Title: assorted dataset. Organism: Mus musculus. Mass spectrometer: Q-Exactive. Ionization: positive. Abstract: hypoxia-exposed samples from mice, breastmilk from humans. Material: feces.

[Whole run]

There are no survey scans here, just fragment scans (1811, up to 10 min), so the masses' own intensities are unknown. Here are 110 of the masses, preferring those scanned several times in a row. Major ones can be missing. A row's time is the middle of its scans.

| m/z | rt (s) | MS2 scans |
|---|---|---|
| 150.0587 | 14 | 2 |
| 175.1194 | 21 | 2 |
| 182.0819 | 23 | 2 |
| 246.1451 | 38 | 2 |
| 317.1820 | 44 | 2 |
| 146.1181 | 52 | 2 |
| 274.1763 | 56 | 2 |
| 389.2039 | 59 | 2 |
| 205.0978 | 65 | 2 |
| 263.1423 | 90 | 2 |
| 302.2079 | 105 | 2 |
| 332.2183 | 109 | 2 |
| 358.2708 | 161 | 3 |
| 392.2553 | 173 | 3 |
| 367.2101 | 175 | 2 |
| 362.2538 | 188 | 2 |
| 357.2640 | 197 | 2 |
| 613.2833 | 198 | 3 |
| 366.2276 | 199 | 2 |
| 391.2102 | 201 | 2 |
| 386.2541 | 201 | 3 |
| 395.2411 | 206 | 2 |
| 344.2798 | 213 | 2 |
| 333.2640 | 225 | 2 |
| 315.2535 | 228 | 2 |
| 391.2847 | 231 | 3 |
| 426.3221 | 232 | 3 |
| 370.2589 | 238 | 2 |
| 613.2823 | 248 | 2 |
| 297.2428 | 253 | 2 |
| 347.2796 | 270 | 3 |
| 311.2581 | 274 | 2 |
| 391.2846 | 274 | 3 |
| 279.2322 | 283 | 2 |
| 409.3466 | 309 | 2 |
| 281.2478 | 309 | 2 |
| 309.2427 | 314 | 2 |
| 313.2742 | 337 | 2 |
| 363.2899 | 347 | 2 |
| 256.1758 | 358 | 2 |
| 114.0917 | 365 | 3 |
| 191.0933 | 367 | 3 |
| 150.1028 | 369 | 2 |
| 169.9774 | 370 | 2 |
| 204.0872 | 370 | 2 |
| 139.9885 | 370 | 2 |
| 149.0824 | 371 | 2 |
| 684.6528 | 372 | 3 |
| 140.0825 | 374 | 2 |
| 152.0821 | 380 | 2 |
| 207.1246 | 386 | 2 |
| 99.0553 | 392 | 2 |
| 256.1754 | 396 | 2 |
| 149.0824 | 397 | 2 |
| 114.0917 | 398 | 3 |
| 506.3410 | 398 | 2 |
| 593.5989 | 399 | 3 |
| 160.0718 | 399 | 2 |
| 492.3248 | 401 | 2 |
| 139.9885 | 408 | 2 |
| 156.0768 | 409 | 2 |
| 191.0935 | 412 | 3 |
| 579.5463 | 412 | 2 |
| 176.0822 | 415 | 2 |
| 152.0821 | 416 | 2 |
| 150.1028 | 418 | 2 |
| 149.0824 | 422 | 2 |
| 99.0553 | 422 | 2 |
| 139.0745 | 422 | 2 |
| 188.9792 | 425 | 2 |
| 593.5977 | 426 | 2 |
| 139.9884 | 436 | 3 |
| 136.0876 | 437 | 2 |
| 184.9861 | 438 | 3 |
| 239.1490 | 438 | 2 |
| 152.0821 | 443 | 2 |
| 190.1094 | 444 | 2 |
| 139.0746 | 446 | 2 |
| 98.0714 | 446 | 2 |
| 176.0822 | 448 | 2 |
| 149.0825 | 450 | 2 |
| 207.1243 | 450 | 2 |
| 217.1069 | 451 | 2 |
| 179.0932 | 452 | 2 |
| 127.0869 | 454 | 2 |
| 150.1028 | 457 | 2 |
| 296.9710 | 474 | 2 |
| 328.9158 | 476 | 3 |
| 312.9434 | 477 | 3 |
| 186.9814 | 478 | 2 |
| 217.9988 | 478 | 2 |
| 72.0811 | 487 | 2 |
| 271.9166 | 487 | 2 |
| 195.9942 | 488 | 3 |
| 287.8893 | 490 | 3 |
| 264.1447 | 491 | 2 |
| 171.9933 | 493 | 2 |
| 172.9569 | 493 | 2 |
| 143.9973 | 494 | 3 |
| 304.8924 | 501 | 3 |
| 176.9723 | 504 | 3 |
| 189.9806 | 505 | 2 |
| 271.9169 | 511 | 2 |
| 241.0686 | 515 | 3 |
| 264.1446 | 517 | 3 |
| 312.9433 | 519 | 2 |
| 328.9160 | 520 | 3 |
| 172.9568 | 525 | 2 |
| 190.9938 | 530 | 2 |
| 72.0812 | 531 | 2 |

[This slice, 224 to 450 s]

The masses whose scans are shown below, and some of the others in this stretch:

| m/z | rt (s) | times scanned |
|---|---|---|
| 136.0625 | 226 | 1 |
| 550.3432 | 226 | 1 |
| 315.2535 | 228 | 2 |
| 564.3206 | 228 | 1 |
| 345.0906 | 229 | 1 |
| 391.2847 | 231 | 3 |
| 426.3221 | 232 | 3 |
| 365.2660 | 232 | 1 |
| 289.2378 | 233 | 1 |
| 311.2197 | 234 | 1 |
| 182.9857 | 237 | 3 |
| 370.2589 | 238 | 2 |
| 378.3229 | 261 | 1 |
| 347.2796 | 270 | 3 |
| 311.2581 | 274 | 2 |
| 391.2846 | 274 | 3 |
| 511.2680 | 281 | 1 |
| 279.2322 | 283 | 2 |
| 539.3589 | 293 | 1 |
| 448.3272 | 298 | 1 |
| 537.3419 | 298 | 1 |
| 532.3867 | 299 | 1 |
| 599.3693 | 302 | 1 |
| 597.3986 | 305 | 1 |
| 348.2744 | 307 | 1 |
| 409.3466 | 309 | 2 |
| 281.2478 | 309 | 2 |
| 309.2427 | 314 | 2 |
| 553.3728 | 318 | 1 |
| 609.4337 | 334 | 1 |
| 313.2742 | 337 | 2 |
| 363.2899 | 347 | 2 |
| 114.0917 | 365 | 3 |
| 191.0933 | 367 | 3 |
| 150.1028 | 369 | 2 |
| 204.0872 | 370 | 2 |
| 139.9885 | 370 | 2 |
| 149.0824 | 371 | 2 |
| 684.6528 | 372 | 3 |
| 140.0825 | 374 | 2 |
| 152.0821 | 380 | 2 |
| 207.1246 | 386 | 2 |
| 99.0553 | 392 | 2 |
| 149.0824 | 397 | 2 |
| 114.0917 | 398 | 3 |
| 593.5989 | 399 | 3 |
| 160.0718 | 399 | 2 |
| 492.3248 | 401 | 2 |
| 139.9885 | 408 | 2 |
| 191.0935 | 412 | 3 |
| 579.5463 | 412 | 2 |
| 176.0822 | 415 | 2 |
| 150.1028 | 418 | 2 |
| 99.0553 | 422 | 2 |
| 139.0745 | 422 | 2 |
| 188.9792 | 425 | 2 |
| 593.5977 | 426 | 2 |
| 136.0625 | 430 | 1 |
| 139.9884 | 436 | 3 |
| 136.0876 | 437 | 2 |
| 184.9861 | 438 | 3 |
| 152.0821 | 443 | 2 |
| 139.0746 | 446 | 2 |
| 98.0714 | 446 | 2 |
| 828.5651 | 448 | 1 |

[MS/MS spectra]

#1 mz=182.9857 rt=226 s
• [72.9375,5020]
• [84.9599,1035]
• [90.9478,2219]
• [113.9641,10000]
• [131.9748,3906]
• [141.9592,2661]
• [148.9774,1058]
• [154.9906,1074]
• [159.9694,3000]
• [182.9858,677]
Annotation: Reads as inorganic or metal-containing ion.

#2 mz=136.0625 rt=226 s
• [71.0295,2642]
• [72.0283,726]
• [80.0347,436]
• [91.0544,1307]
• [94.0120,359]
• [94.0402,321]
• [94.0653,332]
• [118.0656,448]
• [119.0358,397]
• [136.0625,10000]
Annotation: Neutral losses: NH3 to 119.0358. Ion formula probably C5H6N5+.

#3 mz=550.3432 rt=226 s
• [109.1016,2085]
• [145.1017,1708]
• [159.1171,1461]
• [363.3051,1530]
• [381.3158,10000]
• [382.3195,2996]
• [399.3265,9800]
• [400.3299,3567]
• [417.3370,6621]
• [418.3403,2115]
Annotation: C27H52NO8S+; most likely C27H48O8S as [M+NH4]+. No structure assigned.

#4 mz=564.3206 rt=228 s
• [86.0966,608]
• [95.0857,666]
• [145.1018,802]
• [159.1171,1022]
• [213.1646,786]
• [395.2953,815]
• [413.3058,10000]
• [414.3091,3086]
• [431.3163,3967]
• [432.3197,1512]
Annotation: C27H50NO9S+; most likely C27H46O9S as [M+NH4]+. No structure assigned.

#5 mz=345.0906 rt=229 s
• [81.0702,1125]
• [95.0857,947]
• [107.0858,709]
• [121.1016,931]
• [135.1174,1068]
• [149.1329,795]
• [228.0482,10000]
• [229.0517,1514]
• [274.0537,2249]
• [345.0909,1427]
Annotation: Ion formula probably C17H17N2O4S+. A better scan would help confirm this.

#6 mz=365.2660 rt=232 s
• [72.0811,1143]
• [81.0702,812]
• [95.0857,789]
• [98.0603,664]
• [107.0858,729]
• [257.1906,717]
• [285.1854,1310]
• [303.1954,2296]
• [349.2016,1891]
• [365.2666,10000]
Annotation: Small ions: 107.0858 C8H11+, 98.0603 C5H8NO+, 95.0857 C7H11+, 81.0702 C6H9+, 72.0811 C4H10N+.

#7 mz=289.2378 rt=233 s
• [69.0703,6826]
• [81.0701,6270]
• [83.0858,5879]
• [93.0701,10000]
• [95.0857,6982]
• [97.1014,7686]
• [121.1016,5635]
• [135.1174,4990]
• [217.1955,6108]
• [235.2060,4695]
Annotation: Neutral losses: 3 H2O to 235.2060. C16H33O4+; most likely C16H32O4 as [M+H]+. No structure assigned. Likely class: Fatty Acyls.
Ranked candidates for C16H32O4 [M+H]+: 10,16-dihydroxyhexadecanoic acid, O=C(O)CCCCCCCCC(O)CCCCCCO: 13% | 9,16-dihydroxy-palmitic acid, O=C(O)CCCCCCCC(O)CCCCCCCO: 5% | 11,16-dihydroxyhexadecanoic acid, O=C(O)CCCCCCCCCC(O)CCCCCO: 3% | other: 79%

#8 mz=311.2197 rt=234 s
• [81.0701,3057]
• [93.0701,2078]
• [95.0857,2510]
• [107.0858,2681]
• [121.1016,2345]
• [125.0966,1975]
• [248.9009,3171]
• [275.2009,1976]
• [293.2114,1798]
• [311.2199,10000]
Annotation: Elutes with scan 7, and together they fit one molecule, C16H32O4, as [M+H]+ there and [M+Na]+ here. The ion is then C16H32NaO4+.

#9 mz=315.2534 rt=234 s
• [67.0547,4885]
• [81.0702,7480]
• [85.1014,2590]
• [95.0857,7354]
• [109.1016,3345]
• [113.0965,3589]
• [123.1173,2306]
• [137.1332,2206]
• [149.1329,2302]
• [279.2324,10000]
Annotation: Neutral losses: 2 H2O to 279.2324. C18H35O4+; most likely C18H34O4 as [M+H]+. No structure assigned. Likely class: Fatty Acyls.

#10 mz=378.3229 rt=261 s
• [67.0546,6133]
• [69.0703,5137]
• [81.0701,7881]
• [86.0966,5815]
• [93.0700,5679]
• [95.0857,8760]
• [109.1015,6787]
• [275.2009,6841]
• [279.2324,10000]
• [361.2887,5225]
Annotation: Small ions: 109.1015 C8H13+, 95.0857 C7H11+, 86.0966 C5H12N+, 81.0701 C6H9+, 67.0546 C5H7+. Possible markers: 86.0966 (leucine or isoleucine immonium). Ranked ion formulas (unconfirmed): C20H44NO5+ 0.33.

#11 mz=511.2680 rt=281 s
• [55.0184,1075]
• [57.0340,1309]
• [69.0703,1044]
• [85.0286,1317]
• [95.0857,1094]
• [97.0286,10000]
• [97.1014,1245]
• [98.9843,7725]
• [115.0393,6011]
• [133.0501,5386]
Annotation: Small ions: 133.0501 C5H9O4+, 115.0393 C5H7O3+, 97.0286 C5H5O2+, 85.0286 C4H5O2+, 57.0340 C3H5O+. Ranked ion formulas (unconfirmed): C23H44O10P+ 0.17.

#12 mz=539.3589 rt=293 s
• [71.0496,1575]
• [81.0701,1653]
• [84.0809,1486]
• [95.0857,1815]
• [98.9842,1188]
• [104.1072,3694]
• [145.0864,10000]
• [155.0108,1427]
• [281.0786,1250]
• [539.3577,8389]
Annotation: Small ions: 145.0864 C7H13O3+, 104.1072 C5H14NO+, 95.0857 C7H11+, 81.0701 C6H9+, 71.0496 C4H7O+. Possible markers: 104.1072 (choline).

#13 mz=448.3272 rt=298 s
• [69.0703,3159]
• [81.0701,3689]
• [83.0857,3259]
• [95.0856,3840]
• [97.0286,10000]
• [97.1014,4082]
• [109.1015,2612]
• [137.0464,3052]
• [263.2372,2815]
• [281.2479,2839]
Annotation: Level 4: C23H46NO7+.

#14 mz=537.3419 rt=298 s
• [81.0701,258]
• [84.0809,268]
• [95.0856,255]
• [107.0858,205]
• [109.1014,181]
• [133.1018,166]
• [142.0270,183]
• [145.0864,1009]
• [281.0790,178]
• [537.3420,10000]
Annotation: Small ions: 145.0864 C7H13O3+, 107.0858 C8H11+, 95.0856 C7H11+, 84.0809 C5H10N+, 81.0701 C6H9+. Possible markers: 84.0809 (lysine or pipecolate immonium). Ranked ion formulas (unconfirmed): C29H46N4NaO4+ 0.16.

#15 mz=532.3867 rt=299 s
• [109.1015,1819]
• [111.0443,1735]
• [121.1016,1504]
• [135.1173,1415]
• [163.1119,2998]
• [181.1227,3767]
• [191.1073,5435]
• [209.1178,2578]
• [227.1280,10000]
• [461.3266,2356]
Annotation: Small ions: 163.1119 C11H15O+, 135.1173 C10H15+, 121.1016 C9H13+, 111.0443 C6H7O2+, 109.1015 C8H13+. Ranked ion formulas (unconfirmed): C28H54NO8+ 0.25.

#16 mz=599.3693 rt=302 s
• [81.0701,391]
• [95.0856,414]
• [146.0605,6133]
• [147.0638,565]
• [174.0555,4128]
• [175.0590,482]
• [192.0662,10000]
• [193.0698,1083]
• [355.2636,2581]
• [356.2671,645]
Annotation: Ion formula probably C34H51N2O7+.
Ranked candidates for C34H47NO7 [M+NH4]+: CC(CCC(=O)O)C1CCC2C3C(O)CC4CC(OC(=O)CC5C(=O)Nc6ccccc65)CCC4(C)C3CC(O)C12C (in silico): 17% | other: 83%

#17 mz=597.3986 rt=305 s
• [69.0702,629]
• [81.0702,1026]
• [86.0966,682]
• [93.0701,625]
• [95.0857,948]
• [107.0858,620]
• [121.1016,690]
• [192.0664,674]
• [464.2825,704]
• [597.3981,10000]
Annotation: Small ions: 121.1016 C9H13+, 95.0857 C7H11+, 86.0966 C5H12N+, 81.0702 C6H9+, 69.0702 C5H9+.

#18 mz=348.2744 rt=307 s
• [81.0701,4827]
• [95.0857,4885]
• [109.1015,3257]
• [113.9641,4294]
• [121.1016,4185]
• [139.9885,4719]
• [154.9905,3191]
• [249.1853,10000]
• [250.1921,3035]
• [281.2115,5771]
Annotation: C18H38NO5+; most likely C18H34O5 as [M+NH4]+. No structure assigned. Likely class: Fatty Acyls.
Ranked candidates for C18H34O5 [M+NH4]+: COC(=O)CCCCCCCC(O)CCCCCCC(=O)OC (in silico): 11% | COC(=O)CCCCCCCCC(O)CCCCCC(=O)OC (in silico): 3% | other: 86%

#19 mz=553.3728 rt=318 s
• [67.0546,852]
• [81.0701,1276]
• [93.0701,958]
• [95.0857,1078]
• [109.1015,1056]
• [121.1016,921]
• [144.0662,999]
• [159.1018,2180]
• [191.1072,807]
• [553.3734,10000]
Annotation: Small ions: 159.1018 C8H15O3+, 144.0662 C6H10NO3+, 109.1015 C8H13+, 95.0857 C7H11+, 81.0701 C6H9+.

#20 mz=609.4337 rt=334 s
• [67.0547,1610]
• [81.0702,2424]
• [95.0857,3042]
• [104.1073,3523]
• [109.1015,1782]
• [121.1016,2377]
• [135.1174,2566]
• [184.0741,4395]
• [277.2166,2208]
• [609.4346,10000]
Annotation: Small ions: 135.1174 C10H15+, 121.1016 C9H13+, 104.1073 C5H14NO+, 95.0857 C7H11+, 81.0702 C6H9+. Possible markers: 104.1073 (choline).

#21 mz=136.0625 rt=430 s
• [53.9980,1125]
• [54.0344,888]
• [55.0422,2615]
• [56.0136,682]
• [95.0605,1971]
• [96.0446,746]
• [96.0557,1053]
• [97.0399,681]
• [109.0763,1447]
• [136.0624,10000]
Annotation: Ion formula probably C5H6N5+. This spectrum alone may not be enough to confirm it.

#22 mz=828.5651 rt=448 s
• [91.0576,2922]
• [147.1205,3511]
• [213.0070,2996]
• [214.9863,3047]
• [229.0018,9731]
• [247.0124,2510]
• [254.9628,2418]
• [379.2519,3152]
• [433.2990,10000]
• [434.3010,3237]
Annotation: Not annotated.

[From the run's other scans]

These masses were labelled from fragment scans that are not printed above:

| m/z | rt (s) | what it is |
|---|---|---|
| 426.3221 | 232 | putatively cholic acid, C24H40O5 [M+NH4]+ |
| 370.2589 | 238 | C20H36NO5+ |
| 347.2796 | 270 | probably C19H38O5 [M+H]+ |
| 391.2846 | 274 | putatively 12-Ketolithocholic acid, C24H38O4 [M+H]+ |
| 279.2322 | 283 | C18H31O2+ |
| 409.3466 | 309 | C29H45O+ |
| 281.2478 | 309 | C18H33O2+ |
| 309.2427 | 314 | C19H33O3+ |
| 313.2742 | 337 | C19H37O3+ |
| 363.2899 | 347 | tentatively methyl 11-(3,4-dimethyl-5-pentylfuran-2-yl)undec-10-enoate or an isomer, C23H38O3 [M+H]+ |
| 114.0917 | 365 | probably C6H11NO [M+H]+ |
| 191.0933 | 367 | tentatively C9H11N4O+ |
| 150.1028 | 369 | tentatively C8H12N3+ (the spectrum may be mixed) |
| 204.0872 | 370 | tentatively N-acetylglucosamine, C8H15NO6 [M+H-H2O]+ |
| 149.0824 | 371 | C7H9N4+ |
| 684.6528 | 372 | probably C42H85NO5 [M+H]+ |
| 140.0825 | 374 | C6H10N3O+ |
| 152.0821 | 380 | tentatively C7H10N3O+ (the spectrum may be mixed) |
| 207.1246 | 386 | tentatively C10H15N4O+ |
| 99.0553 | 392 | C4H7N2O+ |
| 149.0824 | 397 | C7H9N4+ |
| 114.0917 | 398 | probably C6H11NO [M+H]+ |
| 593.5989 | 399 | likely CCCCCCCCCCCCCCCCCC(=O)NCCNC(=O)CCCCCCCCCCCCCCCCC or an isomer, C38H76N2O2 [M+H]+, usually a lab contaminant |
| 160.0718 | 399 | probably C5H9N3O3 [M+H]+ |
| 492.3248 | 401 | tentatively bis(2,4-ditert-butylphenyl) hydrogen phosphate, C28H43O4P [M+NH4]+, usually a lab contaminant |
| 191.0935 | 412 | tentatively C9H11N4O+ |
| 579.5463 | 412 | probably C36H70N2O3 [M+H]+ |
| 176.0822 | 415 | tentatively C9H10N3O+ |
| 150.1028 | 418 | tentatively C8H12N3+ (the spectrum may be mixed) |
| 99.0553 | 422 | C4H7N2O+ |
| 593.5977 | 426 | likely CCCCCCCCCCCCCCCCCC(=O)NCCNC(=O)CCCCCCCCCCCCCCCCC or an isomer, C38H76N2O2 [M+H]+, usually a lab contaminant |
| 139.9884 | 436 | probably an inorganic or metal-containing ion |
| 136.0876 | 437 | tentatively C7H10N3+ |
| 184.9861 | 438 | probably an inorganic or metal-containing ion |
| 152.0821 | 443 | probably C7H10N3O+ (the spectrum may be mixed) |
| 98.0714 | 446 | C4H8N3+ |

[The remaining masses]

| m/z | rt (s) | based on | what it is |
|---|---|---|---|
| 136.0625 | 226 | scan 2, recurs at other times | tentatively C5H6N5+ (perhaps background, or a peak's tail) |
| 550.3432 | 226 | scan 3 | probably C27H48O8S [M+NH4]+ |
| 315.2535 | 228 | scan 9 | probably C18H34O4 [M+H]+ |
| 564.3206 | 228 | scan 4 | probably C27H46O9S [M+NH4]+ |
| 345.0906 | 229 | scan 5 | tentatively C17H17N2O4S+ |
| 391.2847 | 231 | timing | probably [M+H-H2O]+ of the molecule that gives 426.3221 (putatively cholic acid) |
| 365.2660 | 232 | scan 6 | no label |
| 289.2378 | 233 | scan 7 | probably C16H32O4 [M+H]+ |
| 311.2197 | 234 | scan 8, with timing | probably [M+Na]+ of the molecule that gives 289.2378 (C16H32O4) |
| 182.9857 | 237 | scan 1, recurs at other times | probably an inorganic or metal-containing ion (perhaps background, or a peak's tail) |
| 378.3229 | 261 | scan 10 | no label |
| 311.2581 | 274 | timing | probably [M+H-2H2O]+ of the molecule that gives 347.2796 (C19H38O5) |
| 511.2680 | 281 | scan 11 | no label |
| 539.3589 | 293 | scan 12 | no label |
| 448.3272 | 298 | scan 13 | C23H46NO7+ |
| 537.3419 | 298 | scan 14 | no label |
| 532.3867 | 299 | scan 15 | no label |
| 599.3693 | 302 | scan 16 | tentatively C34H51N2O7+ |
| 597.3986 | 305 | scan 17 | no label |
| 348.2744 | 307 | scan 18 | probably C18H34O5 [M+NH4]+ |
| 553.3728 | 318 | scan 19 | no label |
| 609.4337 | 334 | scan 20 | no label |
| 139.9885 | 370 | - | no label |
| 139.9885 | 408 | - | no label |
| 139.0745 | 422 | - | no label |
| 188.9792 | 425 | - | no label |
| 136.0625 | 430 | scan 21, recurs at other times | tentatively C5H6N5+ (perhaps background, or a peak's tail) |
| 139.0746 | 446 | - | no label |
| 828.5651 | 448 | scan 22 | no label |

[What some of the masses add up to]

- At 232 s, 2 masses probably come from one molecule, putatively cholic acid (C24H40O5): 426.3221 [M+NH4]+ and 391.2847 [M+H-H2O]+.
- At 233 s, 2 masses probably come from one molecule, C16H32O4: 289.2378 [M+H]+ and 311.2197 [M+Na]+.
- At 270 s, 2 masses probably come from one molecule, C19H38O5: 347.2796 [M+H]+ and 311.2581 [M+H-2H2O]+.